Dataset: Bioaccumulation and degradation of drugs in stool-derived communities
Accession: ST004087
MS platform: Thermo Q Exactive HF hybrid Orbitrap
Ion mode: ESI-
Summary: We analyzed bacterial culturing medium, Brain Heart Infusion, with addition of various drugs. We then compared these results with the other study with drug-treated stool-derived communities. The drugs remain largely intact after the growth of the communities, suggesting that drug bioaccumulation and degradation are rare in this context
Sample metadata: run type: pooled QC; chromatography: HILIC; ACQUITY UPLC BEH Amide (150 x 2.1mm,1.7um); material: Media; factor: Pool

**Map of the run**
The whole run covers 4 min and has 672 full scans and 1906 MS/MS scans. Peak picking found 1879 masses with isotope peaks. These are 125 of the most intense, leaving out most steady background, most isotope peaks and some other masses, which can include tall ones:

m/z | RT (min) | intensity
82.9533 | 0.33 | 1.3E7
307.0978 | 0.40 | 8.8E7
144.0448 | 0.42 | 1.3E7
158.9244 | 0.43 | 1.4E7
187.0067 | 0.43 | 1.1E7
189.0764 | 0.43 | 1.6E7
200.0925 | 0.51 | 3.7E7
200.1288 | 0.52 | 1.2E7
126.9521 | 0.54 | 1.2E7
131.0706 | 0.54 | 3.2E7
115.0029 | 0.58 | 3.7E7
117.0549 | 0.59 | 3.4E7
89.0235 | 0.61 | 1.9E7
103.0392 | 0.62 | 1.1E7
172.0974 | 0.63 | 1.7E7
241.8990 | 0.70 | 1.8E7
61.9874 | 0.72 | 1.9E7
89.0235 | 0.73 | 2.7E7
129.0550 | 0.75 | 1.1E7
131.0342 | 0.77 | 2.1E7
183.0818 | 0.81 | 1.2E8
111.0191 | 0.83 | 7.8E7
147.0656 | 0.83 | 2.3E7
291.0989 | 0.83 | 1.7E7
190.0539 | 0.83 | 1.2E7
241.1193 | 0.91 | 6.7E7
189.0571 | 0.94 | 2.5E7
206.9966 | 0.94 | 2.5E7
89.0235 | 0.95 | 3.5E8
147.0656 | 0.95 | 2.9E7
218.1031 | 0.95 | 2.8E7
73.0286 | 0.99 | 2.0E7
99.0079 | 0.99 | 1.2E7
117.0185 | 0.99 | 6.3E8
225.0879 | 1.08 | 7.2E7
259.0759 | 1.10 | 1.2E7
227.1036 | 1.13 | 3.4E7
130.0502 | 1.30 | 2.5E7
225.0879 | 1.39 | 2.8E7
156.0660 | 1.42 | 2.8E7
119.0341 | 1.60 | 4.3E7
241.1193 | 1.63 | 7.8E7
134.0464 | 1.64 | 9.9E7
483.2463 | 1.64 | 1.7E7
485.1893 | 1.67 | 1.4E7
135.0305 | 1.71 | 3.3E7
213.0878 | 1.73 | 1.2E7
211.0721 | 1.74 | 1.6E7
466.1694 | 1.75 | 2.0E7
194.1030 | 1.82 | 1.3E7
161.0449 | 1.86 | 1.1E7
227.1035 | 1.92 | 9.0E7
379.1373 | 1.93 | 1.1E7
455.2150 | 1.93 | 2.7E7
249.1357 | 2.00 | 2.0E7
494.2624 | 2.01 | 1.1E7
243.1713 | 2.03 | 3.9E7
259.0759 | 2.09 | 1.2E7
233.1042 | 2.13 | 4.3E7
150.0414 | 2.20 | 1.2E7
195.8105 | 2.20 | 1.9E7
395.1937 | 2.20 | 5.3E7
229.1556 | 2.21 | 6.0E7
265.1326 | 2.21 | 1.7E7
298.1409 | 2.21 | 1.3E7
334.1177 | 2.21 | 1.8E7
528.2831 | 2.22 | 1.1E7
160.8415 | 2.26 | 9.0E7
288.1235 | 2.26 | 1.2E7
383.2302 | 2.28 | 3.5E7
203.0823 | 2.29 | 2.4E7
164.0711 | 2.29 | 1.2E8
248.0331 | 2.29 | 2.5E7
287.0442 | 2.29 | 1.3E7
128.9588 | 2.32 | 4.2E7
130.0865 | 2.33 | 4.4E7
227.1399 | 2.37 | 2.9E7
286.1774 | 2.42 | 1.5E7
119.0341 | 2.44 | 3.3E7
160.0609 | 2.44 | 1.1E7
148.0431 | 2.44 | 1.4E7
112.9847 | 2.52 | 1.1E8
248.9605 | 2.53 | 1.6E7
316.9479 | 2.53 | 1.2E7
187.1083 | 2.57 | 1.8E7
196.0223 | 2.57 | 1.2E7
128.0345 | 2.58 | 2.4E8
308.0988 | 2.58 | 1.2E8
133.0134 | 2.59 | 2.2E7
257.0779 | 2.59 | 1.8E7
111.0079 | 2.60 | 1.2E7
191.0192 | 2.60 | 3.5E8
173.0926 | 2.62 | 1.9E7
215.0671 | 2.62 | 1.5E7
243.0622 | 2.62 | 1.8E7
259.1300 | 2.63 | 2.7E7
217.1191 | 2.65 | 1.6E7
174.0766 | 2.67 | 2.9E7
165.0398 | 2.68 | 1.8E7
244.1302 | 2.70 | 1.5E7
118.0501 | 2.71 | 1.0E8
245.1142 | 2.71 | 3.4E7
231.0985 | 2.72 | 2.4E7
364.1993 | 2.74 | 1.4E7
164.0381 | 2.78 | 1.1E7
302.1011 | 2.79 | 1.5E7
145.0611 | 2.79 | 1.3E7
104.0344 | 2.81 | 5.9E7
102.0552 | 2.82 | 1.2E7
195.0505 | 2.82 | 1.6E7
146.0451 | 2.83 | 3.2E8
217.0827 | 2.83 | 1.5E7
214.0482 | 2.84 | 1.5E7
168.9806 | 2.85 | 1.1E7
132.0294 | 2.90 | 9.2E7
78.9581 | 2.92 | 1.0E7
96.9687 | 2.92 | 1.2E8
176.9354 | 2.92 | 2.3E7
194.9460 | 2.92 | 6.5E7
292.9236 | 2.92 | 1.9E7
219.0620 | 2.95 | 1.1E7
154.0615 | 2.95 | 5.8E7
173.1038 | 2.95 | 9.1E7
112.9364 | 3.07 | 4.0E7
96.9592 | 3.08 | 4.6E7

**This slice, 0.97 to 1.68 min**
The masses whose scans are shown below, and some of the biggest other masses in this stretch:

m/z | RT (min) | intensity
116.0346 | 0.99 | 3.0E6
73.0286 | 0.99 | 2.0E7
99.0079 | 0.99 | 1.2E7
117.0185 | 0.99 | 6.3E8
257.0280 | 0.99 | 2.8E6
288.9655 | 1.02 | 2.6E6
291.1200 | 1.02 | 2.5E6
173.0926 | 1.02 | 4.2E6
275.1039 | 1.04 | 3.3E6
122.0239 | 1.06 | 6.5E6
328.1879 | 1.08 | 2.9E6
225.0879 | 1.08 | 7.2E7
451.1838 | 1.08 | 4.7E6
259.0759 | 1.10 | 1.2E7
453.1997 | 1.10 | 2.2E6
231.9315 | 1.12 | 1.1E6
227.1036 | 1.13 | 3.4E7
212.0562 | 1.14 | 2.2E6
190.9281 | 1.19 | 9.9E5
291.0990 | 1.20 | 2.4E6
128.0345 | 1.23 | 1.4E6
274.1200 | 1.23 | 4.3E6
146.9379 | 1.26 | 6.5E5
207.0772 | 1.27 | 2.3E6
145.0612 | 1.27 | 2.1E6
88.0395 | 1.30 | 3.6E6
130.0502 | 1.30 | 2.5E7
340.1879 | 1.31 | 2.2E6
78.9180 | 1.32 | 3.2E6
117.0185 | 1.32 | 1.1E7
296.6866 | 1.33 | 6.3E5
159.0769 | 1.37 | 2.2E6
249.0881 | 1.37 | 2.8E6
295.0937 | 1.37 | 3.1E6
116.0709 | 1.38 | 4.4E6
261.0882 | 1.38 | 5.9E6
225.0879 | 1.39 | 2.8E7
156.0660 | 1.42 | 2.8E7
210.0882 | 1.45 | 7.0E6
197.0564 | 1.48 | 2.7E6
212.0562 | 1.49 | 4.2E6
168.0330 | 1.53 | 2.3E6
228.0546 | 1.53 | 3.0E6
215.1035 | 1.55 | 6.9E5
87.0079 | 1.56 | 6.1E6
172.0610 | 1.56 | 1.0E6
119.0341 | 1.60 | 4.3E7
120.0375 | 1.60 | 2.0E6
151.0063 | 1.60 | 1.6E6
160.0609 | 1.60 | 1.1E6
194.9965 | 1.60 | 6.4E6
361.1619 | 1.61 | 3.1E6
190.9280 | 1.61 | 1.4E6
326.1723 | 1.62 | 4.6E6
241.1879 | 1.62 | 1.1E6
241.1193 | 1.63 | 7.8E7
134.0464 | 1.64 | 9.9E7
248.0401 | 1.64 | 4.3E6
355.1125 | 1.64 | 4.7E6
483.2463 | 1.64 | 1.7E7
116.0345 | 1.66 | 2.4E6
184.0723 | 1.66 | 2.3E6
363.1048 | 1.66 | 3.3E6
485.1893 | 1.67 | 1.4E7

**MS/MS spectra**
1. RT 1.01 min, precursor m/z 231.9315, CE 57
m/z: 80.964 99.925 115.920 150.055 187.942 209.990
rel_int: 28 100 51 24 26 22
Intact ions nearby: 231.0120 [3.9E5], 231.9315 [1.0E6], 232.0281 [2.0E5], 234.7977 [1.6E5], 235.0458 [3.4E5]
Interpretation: Reads as inorganic or metal-containing ion. Confidence 0.80.

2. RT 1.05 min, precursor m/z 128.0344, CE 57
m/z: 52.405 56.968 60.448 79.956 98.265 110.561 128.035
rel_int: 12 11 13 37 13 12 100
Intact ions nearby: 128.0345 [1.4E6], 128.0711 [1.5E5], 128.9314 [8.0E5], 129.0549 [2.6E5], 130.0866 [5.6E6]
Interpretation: Ion formula probably C5H6NO3-. This scan alone may not settle the call.

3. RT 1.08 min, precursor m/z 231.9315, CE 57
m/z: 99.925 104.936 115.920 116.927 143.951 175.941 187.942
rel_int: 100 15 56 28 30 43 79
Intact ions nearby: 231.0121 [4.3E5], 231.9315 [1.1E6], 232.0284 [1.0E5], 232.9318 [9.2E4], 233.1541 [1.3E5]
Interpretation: Reads as inorganic or metal-containing ion. Confidence 0.80.

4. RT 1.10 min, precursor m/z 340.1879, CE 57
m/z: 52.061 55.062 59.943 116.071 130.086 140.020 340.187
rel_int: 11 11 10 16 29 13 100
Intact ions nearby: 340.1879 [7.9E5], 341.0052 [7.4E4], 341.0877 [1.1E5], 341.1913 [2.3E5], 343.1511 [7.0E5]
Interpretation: The ion is C16H26N3O5-. This scan alone may not settle the call.

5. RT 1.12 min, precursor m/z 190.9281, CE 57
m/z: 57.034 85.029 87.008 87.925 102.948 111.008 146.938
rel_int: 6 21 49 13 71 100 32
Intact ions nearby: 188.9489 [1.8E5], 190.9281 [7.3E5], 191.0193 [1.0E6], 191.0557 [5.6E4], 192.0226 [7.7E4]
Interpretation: Reads as inorganic or metal-containing ion. Confidence 0.80. The spectrum may be mixed.

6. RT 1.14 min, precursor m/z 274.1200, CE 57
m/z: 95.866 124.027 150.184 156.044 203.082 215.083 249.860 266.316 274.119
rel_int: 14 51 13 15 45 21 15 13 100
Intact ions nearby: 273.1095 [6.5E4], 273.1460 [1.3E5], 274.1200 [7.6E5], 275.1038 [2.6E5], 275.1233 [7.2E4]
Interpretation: Tentatively Cyclo(S-Phe-S-Gln), NC(=O)CCC1NC(=O)C(Cc2ccccc2)NC1=O or a related isomer (C14H17N3O3, [M-H]-). This scan alone may not settle the call. Confidence 0.66.
Peak formulas, by exact mass:
274.119 precursor
203.082 C11H11N2O2- loss of C3H5NO
156.044 C10H6NO- loss of C4H10N2O2
124.027 C5H4N2O2-•

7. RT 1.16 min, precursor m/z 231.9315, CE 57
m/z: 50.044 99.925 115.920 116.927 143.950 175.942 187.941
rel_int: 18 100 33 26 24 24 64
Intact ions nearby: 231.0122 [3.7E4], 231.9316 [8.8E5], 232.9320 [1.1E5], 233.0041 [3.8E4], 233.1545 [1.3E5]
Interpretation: Reads as inorganic or metal-containing ion. Confidence 0.80.

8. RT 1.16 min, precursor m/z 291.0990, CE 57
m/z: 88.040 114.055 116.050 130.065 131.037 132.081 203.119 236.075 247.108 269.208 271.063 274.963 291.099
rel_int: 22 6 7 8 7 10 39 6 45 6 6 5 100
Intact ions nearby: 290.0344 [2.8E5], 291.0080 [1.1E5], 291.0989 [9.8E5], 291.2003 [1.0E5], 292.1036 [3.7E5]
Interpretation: Losses from the precursor: CO2 to 247.108. Formula: undetermined. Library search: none.

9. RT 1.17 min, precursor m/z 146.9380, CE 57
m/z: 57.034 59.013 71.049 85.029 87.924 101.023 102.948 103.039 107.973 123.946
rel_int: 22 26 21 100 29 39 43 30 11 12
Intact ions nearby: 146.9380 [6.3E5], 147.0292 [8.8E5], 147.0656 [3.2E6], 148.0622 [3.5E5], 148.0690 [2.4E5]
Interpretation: Losses from the precursor: CO2 to 102.948. Formula: undetermined. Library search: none. The spectrum may be mixed.

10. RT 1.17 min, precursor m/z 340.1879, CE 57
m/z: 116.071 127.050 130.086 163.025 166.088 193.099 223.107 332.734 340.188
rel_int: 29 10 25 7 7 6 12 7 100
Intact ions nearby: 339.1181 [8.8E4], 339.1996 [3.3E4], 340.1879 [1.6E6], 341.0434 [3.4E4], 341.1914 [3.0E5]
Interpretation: Likely formula C16H27N3O5 ([M-H]-, ion C16H26N3O5-). Confidence 0.84.
Peak formulas, by exact mass:
340.188 precursor
223.107 C11H15N2O3- loss of C5H11NO2
163.025 C8H5NO3-•
130.086 C6H12NO2-
127.050 C5H7N2O2-
116.071 C5H10NO2-

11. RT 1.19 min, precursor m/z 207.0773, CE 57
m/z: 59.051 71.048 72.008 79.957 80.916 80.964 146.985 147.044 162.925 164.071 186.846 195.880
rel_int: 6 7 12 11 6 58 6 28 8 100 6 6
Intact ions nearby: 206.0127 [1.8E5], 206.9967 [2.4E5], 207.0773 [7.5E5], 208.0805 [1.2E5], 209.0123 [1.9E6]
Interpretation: [M-H]- of C10H12N2O3, probably N-carbamoylphenylalanine, NC(=O)NC(Cc1ccccc1)C(=O)O. Confidence 0.75. Likely class: Carboxylic acids and derivatives.
Peak formulas, by exact mass:
164.071 C9H10NO2- loss of HNCO
147.044 C9H7O2- loss of CH4N2O
72.008 C2H2NO2- loss of C8H9NO
59.051 C3H7O- loss of C7H4N2O2
Chance of each structure for C10H12N2O3 [M-H]-:
N-carbamoylphenylalanine, NC(=O)NC(Cc1ccccc1)C(=O)O, p=75%
other, p=25%

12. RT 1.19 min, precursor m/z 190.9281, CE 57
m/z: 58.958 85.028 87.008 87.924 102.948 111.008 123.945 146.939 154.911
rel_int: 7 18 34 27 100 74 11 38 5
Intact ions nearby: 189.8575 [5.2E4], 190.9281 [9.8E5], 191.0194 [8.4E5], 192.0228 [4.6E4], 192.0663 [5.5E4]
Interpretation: Reads as inorganic or metal-containing ion. Confidence 0.80.

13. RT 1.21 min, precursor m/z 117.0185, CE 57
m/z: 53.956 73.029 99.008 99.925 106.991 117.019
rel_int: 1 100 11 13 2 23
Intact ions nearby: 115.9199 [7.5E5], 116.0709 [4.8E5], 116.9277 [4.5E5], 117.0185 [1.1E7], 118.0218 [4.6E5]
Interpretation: [M-H]- of C4H6O4, probably Succinic acid, O=C(O)CCC(=O)O. Confidence 0.74.
Peak formulas, by exact mass:
117.019 precursor
99.008 C4H3O3- loss of H2O
73.029 C3H5O2- loss of CO2
Chance of each structure for C4H6O4 [M-H]-:
Succinic acid, O=C(O)CCC(=O)O, p=74%
other, p=26%

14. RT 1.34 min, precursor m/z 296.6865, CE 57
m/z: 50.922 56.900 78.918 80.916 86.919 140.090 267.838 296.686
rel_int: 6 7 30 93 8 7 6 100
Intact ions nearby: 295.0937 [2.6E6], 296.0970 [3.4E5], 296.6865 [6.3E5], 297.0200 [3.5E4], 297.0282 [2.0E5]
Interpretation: Reads as inorganic or metal-containing ion. Confidence 0.65.

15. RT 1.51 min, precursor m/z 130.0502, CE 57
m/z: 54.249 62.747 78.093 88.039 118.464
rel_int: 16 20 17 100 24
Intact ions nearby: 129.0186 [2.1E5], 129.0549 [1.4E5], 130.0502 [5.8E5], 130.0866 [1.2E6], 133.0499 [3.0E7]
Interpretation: Likely formula C5H9NO3 ([M-H]-, ion C5H8NO3-). This scan alone may not settle the call. Confidence 0.82. The spectrum may be mixed.
Peak formulas, by exact mass:
88.039 C3H6NO2- loss of C2H2O
Chance of each structure for C5H9NO3 [M-H]-:
N-acetylalanine, CC(=O)NC(C)C(=O)O, p=37%
2-(1-hydroxyethenylamino)propanoic acid, C=C(O)NC(C)C(=O)O, p=13%
N-Acetyl-beta-alanine, CC(=O)NCCC(=O)O, p=9%
other, p=41%

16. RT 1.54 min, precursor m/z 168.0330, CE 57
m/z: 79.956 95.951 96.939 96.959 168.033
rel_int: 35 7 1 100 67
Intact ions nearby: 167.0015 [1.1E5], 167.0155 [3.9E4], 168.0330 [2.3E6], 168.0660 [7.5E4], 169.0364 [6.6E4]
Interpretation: Likely formula C4H11NO4S ([M-H]-, ion C4H10NO4S-). Confidence 1.00.
Peak formulas, by exact mass:
168.033 precursor
96.959 HO4S- loss of C4H9N
Chance of each structure for C4H11NO4S [M-H]-:
[2-(dimethylamino)ethoxy]sulfonic acid, CN(C)CCOS(=O)(=O)O, p=18%
2-(ethylamino)ethyl hydrogen sulfate, CCNCCOS(=O)(=O)O, p=7%
(2-amino-2-methylpropyl) hydrogen sulfate, CC(C)(N)COS(=O)(=O)O, p=3%
other, p=72%

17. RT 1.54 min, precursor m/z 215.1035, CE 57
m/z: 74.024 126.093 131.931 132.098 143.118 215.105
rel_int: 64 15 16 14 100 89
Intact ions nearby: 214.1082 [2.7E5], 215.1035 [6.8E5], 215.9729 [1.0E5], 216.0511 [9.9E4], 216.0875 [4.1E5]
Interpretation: Tentative formulas, best first: C9H15N2O4-, score 0.56. The first would be C9H16N2O4 as [M-H]-. Under C9H15N2O4-: fragment formulas: 143.118 C7H15N2O-, 74.024 C2H4NO2-. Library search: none.

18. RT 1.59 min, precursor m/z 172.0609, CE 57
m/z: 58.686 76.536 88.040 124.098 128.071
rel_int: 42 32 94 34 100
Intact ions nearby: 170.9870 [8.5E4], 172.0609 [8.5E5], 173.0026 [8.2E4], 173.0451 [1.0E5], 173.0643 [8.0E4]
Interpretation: Likely formula C7H11NO4 ([M-H]-, ion C7H10NO4-). Confidence 0.92.
Peak formulas, by exact mass:
128.071 C6H10NO2- loss of CO2
88.040 C3H6NO2- loss of C4H4O2
Chance of each structure for C7H11NO4 [M-H]-:
CC(O)C(=O)NCC=CC(=O)O (in silico), p=7%
CC(C=O)C(=O)NC(C)C(=O)O (in silico), p=3%
other, p=90%

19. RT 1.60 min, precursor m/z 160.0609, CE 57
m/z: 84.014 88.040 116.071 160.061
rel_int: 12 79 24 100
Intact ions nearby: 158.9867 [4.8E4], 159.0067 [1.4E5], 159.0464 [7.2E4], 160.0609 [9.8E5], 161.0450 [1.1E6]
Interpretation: Likely formula C6H11NO4 ([M-H]-, ion C6H10NO4-). Confidence 0.92.
Peak formulas, by exact mass:
160.061 precursor
116.071 C5H10NO2- loss of CO2
88.040 C3H6NO2- loss of C3H4O2
Chance of each structure for C6H11NO4 [M-H]-:
3-(2-carboxyethylamino)propanoic acid, O=C(O)CCNCCC(=O)O, p=13%
other, p=87%

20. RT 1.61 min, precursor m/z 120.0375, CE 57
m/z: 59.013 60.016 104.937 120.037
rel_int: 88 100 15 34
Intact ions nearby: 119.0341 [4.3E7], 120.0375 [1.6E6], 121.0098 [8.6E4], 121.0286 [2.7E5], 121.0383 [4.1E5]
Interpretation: Ion formula probably C4H7O4-. What was isolated is the M+1 isotope of that ion.

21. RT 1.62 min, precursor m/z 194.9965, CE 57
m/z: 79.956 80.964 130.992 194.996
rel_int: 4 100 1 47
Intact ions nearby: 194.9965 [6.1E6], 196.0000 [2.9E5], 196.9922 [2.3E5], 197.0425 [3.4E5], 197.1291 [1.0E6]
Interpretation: Likely formula C5H8O6S ([M-H]-, ion C5H7O6S-). Confidence 0.99.
Peak formulas, by exact mass:
194.996 precursor
80.964 HO3S- loss of C5H6O3
Chance of each structure for C5H8O6S [M-H]-:
O=C(O)C(=O)CCCS(=O)(=O)O (in silico), p=7%
2-oxo-4-sulfopentanoic acid, CC(CC(=O)C(=O)O)S(=O)(=O)O, p=5%
COC(=O)C(=O)CCS(=O)(=O)O (in silico), p=3%
other, p=85%

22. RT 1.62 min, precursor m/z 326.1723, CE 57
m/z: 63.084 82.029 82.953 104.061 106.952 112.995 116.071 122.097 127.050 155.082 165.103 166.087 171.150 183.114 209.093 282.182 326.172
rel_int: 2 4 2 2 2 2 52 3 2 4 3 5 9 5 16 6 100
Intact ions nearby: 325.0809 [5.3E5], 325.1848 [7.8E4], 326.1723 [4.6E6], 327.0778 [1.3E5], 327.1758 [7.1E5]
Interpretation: The ion is C15H24N3O5-. Confidence 1.00.
Peak formulas, by exact mass:
326.172 precursor
282.182 C14H24N3O3- loss of CO2
209.093 C10H13N2O3- loss of C5H11NO2
183.114 C9H15N2O2- loss of C6H9NO3
171.150 C9H19N2O- loss of C6H5NO4
166.087 C9H12NO2- loss of C6H12N2O3
165.103 C9H13N2O- loss of C6H11NO4
155.082 C7H11N2O2- loss of C8H13NO3
127.050 C5H7N2O2- loss of C10H17NO3
122.097 C8H12N-
116.071 C5H10NO2-
82.029 C4H4NO-

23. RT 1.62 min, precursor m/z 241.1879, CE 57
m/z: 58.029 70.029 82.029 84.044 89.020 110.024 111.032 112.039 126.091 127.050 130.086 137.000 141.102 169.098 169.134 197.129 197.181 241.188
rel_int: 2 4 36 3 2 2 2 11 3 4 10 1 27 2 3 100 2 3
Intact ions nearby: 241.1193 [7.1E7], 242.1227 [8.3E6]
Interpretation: Formula: undetermined. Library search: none. The spectrum may be mixed.

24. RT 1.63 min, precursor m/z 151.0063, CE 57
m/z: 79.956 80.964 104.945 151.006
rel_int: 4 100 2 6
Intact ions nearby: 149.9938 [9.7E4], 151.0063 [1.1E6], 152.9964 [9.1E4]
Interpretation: [M-H]- of C4H8O4S, probably 3-oxobutane-1-sulfonic acid, CC(=O)CCS(=O)(=O)O. Confidence 0.71.
Peak formulas, by exact mass:
151.006 precursor
80.964 HO3S- loss of C4H6O
Chance of each structure for C4H8O4S [M-H]-:
3-oxobutane-1-sulfonic acid, CC(=O)CCS(=O)(=O)O, p=71%
other, p=29%

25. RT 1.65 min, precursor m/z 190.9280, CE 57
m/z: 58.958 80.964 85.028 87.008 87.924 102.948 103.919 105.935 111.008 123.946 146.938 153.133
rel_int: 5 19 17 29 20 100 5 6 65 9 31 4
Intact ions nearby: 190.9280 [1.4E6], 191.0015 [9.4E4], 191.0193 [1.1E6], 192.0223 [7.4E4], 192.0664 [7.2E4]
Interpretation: Reads as inorganic or metal-containing ion. Confidence 0.80. The spectrum may be mixed.

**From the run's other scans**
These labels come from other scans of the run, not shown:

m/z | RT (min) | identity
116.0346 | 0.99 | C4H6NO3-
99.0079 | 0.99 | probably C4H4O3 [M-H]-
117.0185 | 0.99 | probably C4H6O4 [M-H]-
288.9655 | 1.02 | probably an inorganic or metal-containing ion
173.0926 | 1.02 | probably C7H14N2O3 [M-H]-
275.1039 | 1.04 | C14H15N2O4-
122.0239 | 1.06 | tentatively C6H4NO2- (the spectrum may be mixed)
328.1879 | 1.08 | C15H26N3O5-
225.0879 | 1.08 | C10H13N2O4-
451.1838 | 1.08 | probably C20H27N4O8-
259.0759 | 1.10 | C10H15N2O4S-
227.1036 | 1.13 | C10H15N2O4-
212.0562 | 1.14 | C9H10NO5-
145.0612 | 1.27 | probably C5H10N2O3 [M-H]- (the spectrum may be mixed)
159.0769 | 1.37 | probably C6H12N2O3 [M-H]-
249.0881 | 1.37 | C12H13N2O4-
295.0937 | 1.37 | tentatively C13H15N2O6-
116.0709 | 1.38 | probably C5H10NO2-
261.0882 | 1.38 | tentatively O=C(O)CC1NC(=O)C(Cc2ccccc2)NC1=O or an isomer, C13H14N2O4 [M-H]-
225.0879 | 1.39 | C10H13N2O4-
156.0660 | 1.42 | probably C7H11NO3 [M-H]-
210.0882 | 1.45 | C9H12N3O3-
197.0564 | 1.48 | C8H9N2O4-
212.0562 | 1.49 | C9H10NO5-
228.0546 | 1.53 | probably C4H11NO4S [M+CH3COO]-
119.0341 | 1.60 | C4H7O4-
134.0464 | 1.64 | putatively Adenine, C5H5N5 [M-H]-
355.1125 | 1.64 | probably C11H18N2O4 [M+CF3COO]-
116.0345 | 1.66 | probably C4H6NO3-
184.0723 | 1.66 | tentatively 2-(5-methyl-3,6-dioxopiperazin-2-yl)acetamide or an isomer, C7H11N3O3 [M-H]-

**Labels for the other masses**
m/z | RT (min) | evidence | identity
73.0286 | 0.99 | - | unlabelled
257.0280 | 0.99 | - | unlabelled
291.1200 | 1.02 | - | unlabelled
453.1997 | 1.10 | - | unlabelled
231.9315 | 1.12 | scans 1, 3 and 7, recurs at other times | probably an inorganic or metal-containing ion (perhaps background, or a peak's tail)
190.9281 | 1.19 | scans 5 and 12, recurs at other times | probably an inorganic or metal-containing ion (perhaps background, or a peak's tail)
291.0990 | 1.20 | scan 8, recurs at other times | unlabelled (perhaps background, or a peak's tail)
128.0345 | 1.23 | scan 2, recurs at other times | tentatively C5H6NO3- (perhaps background, or a peak's tail)
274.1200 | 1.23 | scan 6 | tentatively Cyclo(S-Phe-S-Gln) or an isomer, C14H17N3O3 [M-H]-
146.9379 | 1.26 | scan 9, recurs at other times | unlabelled (perhaps background, or a peak's tail)
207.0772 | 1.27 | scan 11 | likely N-carbamoylphenylalanine, C10H12N2O3 [M-H]-
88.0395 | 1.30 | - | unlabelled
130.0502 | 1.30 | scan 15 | probably C5H9NO3 [M-H]- (the spectrum may be mixed)
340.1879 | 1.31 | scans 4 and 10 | probably C16H27N3O5 [M-H]-
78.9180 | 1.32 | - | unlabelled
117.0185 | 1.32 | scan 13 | likely Succinic acid, C4H6O4 [M-H]-
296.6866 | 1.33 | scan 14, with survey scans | probably an isotope peak of 294.6886
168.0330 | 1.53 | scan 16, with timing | probably [M-H]- of the molecule that gives 228.0546 (C4H11NO4S)
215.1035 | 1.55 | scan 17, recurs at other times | unlabelled (perhaps background, or a peak's tail)
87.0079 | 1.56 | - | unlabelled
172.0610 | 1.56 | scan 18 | probably C7H11NO4 [M-H]-
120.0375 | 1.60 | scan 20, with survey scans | probably an isotope peak of 119.0341
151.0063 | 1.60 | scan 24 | likely 3-oxobutane-1-sulfonic acid, C4H8O4S [M-H]-
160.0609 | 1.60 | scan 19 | probably C6H11NO4 [M-H]-
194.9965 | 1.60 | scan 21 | probably C5H8O6S [M-H]-
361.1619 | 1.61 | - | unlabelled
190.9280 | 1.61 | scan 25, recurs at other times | probably an inorganic or metal-containing ion (perhaps background, or a peak's tail)
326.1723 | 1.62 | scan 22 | C15H24N3O5-
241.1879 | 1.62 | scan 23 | unlabelled
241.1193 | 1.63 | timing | probably [M-H]- of the molecule that gives 355.1125 (C11H18N2O4)
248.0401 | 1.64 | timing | probably [M+CF3COO]- of the molecule that gives 134.0464 (putatively Adenine)
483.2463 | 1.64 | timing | probably [2M-H]- of the molecule that gives 355.1125 (C11H18N2O4)
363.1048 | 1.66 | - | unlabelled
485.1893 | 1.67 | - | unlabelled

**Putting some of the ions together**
- At 1.53 min, 2 masses probably come from one molecule, C4H11NO4S: 228.0546 [M+CH3COO]- and 168.0330 [M-H]-.
- At 1.64 min, 2 masses probably come from one molecule, putatively Adenine (C5H5N5): 134.0464 [M-H]- and 248.0401 [M+CF3COO]-.
- At 1.64 min, 3 masses probably come from one molecule, C11H18N2O4: 355.1125 [M+CF3COO]-, 241.1193 [M-H]- and 483.2463 [2M-H]-.